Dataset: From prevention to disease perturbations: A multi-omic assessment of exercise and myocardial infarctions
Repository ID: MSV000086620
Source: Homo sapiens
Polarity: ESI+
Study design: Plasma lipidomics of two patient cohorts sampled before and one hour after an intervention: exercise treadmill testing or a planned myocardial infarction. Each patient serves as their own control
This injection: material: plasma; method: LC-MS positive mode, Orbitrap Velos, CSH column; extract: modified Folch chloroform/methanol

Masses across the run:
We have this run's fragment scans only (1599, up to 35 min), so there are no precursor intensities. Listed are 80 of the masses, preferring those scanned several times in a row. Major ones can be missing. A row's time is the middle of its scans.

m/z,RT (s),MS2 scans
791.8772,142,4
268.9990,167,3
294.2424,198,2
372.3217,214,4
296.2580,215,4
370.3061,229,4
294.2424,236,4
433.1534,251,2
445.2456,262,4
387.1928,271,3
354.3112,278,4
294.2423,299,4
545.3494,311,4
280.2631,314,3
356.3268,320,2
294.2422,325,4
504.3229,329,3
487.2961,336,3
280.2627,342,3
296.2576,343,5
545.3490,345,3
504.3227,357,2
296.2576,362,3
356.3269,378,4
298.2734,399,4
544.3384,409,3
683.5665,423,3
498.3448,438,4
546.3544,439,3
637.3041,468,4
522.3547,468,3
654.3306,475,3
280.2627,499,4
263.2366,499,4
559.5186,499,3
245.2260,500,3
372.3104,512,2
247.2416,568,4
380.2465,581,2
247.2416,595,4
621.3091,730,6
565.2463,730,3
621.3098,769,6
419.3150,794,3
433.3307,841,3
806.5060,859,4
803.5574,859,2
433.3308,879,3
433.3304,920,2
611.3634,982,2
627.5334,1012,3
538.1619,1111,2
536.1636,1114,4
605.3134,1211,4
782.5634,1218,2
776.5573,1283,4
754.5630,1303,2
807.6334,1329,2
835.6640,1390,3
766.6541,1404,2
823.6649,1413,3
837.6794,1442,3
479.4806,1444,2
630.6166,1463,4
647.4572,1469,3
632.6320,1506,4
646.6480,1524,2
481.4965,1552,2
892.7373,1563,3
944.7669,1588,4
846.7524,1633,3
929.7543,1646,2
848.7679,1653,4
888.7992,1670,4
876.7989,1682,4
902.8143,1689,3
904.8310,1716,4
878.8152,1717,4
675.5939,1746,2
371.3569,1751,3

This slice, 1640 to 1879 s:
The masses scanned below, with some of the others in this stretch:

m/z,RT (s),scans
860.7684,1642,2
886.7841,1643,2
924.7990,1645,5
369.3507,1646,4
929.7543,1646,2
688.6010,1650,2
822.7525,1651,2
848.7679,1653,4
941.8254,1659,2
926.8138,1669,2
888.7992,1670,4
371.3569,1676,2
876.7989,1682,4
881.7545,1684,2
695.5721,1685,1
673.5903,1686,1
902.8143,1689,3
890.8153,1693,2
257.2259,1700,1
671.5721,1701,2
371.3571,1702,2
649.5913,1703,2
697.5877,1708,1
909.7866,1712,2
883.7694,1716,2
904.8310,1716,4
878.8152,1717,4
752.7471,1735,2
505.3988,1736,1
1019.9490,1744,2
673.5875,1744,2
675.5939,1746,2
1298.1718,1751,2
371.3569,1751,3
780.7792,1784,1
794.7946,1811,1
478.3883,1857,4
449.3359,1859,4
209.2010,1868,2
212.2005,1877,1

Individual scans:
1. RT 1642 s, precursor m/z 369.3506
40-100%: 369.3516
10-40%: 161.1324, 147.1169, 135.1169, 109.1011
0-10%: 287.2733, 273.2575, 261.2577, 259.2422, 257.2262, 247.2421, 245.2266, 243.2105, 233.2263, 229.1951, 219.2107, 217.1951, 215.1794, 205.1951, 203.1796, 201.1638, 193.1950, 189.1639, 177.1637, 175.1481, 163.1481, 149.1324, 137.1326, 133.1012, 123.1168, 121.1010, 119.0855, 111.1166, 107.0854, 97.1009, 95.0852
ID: Ion formula C27H45+; adduct and structure open. Class: Steroids and steroid derivatives.
Peaks:
- 95.0852 = C7H11+
- 97.1009 = C7H13+
- 107.0854 = C8H11+
- 109.1011 = C8H13+
- 111.1166 = C8H15+
- 119.0855 = C9H11+
- 121.1010 = C9H13+
- 123.1168 = C9H15+
- 133.1012 = C10H13+
- 135.1169 = C10H15+
- 137.1326 = C10H17+
- 147.1169 = C11H15+
- 149.1324 = C11H17+
- 161.1324 = C12H17+
- 163.1481 = C12H19+
- 175.1481 = C13H19+
- 177.1637 = C13H21+
- 189.1639 = C14H21+
- 193.1950 = C14H25+
- 201.1638 = C15H21+
- 203.1796 = C15H23+
- 205.1951 = C15H25+
- 215.1794 = C16H23+
- 217.1951 = C16H25+
- 219.2107 = C16H27+
- 229.1951 = C17H25+
- 233.2263 = C17H29+
- 243.2105 = C18H27+
- 245.2266 = C18H29+
- 247.2421 = C18H31+
- 257.2262 = C19H29+
- 259.2422 = C19H31+
- 261.2577 = C19H33+
- 273.2575 = C20H33+
- 287.2733 = C21H35+
- 369.3516 = C27H45+ (precursor)

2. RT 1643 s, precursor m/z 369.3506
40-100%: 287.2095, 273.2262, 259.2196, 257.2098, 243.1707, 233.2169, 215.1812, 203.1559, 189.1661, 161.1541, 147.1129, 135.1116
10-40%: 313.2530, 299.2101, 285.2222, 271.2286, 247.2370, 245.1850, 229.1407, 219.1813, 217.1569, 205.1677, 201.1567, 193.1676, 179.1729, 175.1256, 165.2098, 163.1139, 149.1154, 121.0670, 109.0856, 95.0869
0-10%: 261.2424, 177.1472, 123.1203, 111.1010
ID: Ion formula probably C27H45+. This scan alone may not settle the call. Some main peaks are unassigned, so the spectrum may be mixed.

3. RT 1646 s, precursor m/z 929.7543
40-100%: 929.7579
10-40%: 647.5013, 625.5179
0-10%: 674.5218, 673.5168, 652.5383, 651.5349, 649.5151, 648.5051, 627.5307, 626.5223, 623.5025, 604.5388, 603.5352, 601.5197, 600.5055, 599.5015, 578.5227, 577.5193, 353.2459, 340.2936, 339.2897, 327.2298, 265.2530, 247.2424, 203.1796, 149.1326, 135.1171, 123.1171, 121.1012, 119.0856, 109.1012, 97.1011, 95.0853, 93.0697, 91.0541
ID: Likely formula C59H102O6 ([M+Na]+, ion C59H102NaO6+). Class: Glycerolipids.
Peaks:
- 95.0853 = C7H11+
- 109.1012 = C8H13+
- 121.1012 = C9H13+
- 135.1171 = C10H15+
- 265.2530 = C18H33O+
- 327.2298 = C20H32NaO2+
- 339.2897 = C21H39O3+
- 577.5193 = C37H69O4+
- 603.5352 = C39H71O4+
- 627.5307 = C39H72NaO4+
- 649.5151 = C41H70NaO4+
- 673.5168 = C43H70NaO4+
- 929.7579 = C59H102NaO6+ (precursor)

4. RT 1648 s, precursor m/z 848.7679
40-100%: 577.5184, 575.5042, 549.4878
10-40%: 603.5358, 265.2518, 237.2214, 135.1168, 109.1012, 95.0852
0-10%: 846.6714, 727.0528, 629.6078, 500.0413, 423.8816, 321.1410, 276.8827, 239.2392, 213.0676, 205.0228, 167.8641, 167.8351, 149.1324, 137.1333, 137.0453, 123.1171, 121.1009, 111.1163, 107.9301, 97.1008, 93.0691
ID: Lipid: TG 50:2 (C53H98O6, [M+NH4]+).
Peaks:
- 93.0691 = C7H9+
- 95.0852 = C7H11+
- 97.1008 = C7H13+
- 109.1012 = C8H13+
- 121.1009 = C9H13+
- 123.1171 = C9H15+
- 135.1168 = C10H15+
- 137.1333 = C10H17+
- 149.1324 = C11H17+
- 237.2214 = C16H29O+
- 265.2518 = C18H33O+
- 549.4878 = C35H65O4+
- 575.5042 = C37H67O4+
- 577.5184 = C37H69O4+
- 603.5358 = C39H71O4+

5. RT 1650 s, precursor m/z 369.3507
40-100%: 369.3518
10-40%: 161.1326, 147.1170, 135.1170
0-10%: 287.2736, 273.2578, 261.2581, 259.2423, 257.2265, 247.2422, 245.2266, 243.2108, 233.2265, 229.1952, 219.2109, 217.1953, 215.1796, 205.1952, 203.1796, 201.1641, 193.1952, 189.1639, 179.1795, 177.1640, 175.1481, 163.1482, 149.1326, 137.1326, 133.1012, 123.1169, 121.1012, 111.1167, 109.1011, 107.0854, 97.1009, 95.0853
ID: Ion formula C27H45+; adduct and structure open. Class: Steroids and steroid derivatives.
Peaks:
- 95.0853 = C7H11+
- 97.1009 = C7H13+
- 107.0854 = C8H11+
- 109.1011 = C8H13+
- 111.1167 = C8H15+
- 121.1012 = C9H13+
- 123.1169 = C9H15+
- 133.1012 = C10H13+
- 135.1170 = C10H15+
- 137.1326 = C10H17+
- 147.1170 = C11H15+
- 149.1326 = C11H17+
- 161.1326 = C12H17+
- 163.1482 = C12H19+
- 175.1481 = C13H19+
- 177.1640 = C13H21+
- 179.1795 = C13H23+
- 189.1639 = C14H21+
- 193.1952 = C14H25+
- 201.1641 = C15H21+
- 203.1796 = C15H23+
- 205.1952 = C15H25+
- 215.1796 = C16H23+
- 217.1953 = C16H25+
- 219.2109 = C16H27+
- 229.1952 = C17H25+
- 233.2265 = C17H29+
- 243.2108 = C18H27+
- 245.2266 = C18H29+
- 247.2422 = C18H31+
- 257.2265 = C19H29+
- 259.2423 = C19H31+
- 261.2581 = C19H33+
- 273.2578 = C20H33+
- 287.2736 = C21H35+
- 369.3518 = C27H45+ (precursor)

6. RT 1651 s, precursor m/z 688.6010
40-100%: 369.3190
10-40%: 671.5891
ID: Ion formula probably C47H78NO2+. This scan alone may not settle the call. Some main peaks are unassigned, so the spectrum may be mixed.

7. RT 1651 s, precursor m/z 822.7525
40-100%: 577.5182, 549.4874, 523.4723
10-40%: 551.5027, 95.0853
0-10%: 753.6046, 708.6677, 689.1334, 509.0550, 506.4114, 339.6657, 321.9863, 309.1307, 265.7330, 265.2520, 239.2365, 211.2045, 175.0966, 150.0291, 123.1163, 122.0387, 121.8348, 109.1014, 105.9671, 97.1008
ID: triacylglycerol; TG 48:1; C51H96O6; [M+NH4]+.
Peaks:
- 95.0853 = C7H11+
- 97.1008 = C7H13+
- 109.1014 = C8H13+
- 123.1163 = C9H15+
- 175.0966 = C8H15O4+
- 239.2365 = C16H31O+
- 265.2520 = C18H33O+
- 523.4723 = C33H63O4+
- 549.4874 = C35H65O4+
- 551.5027 = C35H67O4+
- 577.5182 = C37H69O4+
- 708.6677 = C48H86NO2+

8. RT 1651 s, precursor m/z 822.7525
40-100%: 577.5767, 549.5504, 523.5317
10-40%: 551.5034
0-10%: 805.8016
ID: Ion formula probably C51H100NO6+. This scan alone may not settle the call.

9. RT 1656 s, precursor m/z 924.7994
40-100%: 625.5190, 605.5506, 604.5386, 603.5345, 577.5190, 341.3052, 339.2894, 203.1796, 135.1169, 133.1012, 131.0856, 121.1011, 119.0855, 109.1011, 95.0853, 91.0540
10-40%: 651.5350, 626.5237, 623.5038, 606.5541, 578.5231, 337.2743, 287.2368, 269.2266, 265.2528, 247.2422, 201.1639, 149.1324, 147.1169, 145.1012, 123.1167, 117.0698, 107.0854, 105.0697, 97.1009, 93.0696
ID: Elutes with scan 3, and together they fit one molecule, C59H102O6, as [M+Na]+ there and [M+NH4]+ here. Level 3: TG 56:6 | C59H102O6 | [M+NH4]+.
Peaks:
- 91.0540 = C7H7+
- 93.0696 = C7H9+
- 95.0853 = C7H11+
- 97.1009 = C7H13+
- 105.0697 = C8H9+
- 107.0854 = C8H11+
- 109.1011 = C8H13+
- 117.0698 = C9H9+
- 119.0855 = C9H11+
- 121.1011 = C9H13+
- 123.1167 = C9H15+
- 131.0856 = C10H11+
- 133.1012 = C10H13+
- 135.1169 = C10H15+
- 145.1012 = C11H13+
- 147.1169 = C11H15+
- 149.1324 = C11H17+
- 201.1639 = C15H21+
- 203.1796 = C15H23+
- 247.2422 = C18H31+
- 265.2528 = C18H33O+
- 269.2266 = C20H29+
- 287.2368 = C20H31O+
- 337.2743 = C21H37O3+
- 339.2894 = C21H39O3+
- 341.3052 = C21H41O3+
- 577.5190 = C37H69O4+
- 603.5345 = C39H71O4+
- 605.5506 = C39H73O4+
- 623.5038 = C41H67O4+
- 625.5190 = C41H69O4+
- 651.5350 = C43H71O4+

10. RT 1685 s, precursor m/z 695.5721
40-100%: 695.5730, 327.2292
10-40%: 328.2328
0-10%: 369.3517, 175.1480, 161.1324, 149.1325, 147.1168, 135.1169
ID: Probably CE 20:4, C47H76O2, as [M+Na]+.
Peaks:
- 147.1168 = C11H15+
- 161.1324 = C12H17+
- 327.2292 = C20H32NaO2+
- 369.3517 = C27H45+
- 695.5730 = C47H76NaO2+ (precursor)

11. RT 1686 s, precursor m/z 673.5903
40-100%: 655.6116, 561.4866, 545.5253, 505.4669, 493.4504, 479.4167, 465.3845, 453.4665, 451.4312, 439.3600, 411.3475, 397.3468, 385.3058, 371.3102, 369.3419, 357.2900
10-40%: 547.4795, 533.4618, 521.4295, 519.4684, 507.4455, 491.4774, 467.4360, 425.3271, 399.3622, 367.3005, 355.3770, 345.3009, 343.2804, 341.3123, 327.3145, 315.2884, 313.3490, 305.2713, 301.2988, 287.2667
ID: Elutes with scan 10, and the two masses fit one molecule, C47H76O2, as [M+Na]+ there and [M+H]+ here. The ion is then C47H77O2+.

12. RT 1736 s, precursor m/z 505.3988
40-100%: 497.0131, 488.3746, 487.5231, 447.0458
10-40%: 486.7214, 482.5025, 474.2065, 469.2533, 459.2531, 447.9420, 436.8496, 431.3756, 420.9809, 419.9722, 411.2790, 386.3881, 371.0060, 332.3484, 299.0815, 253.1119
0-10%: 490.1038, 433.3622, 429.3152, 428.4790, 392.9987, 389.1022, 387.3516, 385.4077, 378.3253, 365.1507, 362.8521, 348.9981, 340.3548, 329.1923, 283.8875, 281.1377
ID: Ion formula probably C30H53N2O4+.

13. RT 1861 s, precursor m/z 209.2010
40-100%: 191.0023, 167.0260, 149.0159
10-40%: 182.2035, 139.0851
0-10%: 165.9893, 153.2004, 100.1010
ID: Reads as siloxane background ion. This scan alone may not settle the call.

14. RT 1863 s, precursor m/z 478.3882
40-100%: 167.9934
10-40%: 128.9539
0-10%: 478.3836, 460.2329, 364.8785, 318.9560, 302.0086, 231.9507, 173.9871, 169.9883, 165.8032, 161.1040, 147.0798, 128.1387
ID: Ion formula probably C29H52NO4+. This scan alone may not settle the call. Some main peaks are unassigned, so the spectrum may be mixed.

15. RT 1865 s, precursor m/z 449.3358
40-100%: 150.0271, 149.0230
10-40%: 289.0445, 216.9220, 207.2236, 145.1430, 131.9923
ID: Ion formula probably C26H45N2O4+. This scan alone may not settle the call.

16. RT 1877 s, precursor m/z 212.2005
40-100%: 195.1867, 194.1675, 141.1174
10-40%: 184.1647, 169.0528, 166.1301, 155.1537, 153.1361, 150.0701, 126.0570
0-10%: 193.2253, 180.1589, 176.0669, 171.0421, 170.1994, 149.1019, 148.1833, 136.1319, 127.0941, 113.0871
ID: Ion formula probably C13H26NO+. Some main peaks are unassigned, so the spectrum may be mixed.

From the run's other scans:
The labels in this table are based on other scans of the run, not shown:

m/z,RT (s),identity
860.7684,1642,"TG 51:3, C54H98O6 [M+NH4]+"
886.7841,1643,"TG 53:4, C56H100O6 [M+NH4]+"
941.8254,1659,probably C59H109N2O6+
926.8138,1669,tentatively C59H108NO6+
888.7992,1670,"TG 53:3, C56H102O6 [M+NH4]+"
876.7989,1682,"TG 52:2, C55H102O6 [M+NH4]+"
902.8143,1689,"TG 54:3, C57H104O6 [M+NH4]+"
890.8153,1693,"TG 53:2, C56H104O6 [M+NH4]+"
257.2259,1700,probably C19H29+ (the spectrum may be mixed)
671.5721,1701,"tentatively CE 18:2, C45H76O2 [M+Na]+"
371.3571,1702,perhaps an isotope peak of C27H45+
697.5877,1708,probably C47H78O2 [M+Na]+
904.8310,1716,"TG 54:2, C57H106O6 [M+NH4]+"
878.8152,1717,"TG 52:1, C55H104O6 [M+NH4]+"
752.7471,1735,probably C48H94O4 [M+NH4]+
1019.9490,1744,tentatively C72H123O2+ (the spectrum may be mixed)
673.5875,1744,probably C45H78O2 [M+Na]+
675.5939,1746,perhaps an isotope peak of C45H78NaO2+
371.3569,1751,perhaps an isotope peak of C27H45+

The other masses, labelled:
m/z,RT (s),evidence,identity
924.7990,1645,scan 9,"TG 56:6, C59H102O6 [M+NH4]+"
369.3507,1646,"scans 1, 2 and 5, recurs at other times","C27H45+ (perhaps background, or a peak's tail)"
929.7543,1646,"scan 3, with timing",probably [M+Na]+ of the molecule that gives 924.7990 (TG 56:6)
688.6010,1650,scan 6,tentatively C47H78NO2+ (the spectrum may be mixed)
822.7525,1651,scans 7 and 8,"TG 48:1, C51H96O6 [M+NH4]+"
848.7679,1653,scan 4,"TG 50:2, C53H98O6 [M+NH4]+"
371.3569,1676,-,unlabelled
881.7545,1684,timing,probably [M+Na]+ of the molecule that gives 876.7989 (TG 52:2)
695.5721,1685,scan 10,"likely CE 20:4, C47H76O2 [M+Na]+"
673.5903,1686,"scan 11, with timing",probably [M+H]+ of the molecule that gives 695.5721 (likely CE 20:4)
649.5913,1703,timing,probably [M+H]+ of the molecule that gives 671.5721 (tentatively CE 18:2)
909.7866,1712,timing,probably [M+Na]+ of the molecule that gives 904.8310 (TG 54:2)
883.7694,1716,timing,probably [M+Na]+ of the molecule that gives 878.8152 (TG 52:1)
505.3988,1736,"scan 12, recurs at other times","tentatively C30H53N2O4+ (perhaps background, or a peak's tail)"
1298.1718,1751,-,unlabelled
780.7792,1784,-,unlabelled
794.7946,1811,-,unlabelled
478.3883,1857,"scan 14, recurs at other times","tentatively C29H52NO4+ (the spectrum may be mixed) (perhaps background, or a peak's tail)"
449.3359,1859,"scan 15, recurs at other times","tentatively C26H45N2O4+ (perhaps background, or a peak's tail)"
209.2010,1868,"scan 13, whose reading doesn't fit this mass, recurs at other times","unlabelled (perhaps background, or a peak's tail)"
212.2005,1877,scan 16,tentatively C13H26NO+ (the spectrum may be mixed)

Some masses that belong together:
- At 1645 s, 2 masses probably come from one molecule, TG 56:6 (C59H102O6): 924.7990 [M+NH4]+ and 929.7543 [M+Na]+.
- At 1682 s, 2 masses probably come from one molecule, TG 52:2 (C55H102O6): 876.7989 [M+NH4]+ and 881.7545 [M+Na]+.
- At 1685 s, 2 masses probably come from one molecule, likely CE 20:4 (C47H76O2): 695.5721 [M+Na]+ and 673.5903 [M+H]+.
- At 1701 s, 2 masses probably come from one molecule, tentatively CE 18:2 (C45H76O2): 671.5721 [M+Na]+ and 649.5913 [M+H]+.
- At 1716 s, 2 masses probably come from one molecule, TG 54:2 (C57H106O6): 904.8310 [M+NH4]+ and 909.7866 [M+Na]+.
- At 1717 s, 2 masses probably come from one molecule, TG 52:1 (C55H104O6): 878.8152 [M+NH4]+ and 883.7694 [M+Na]+.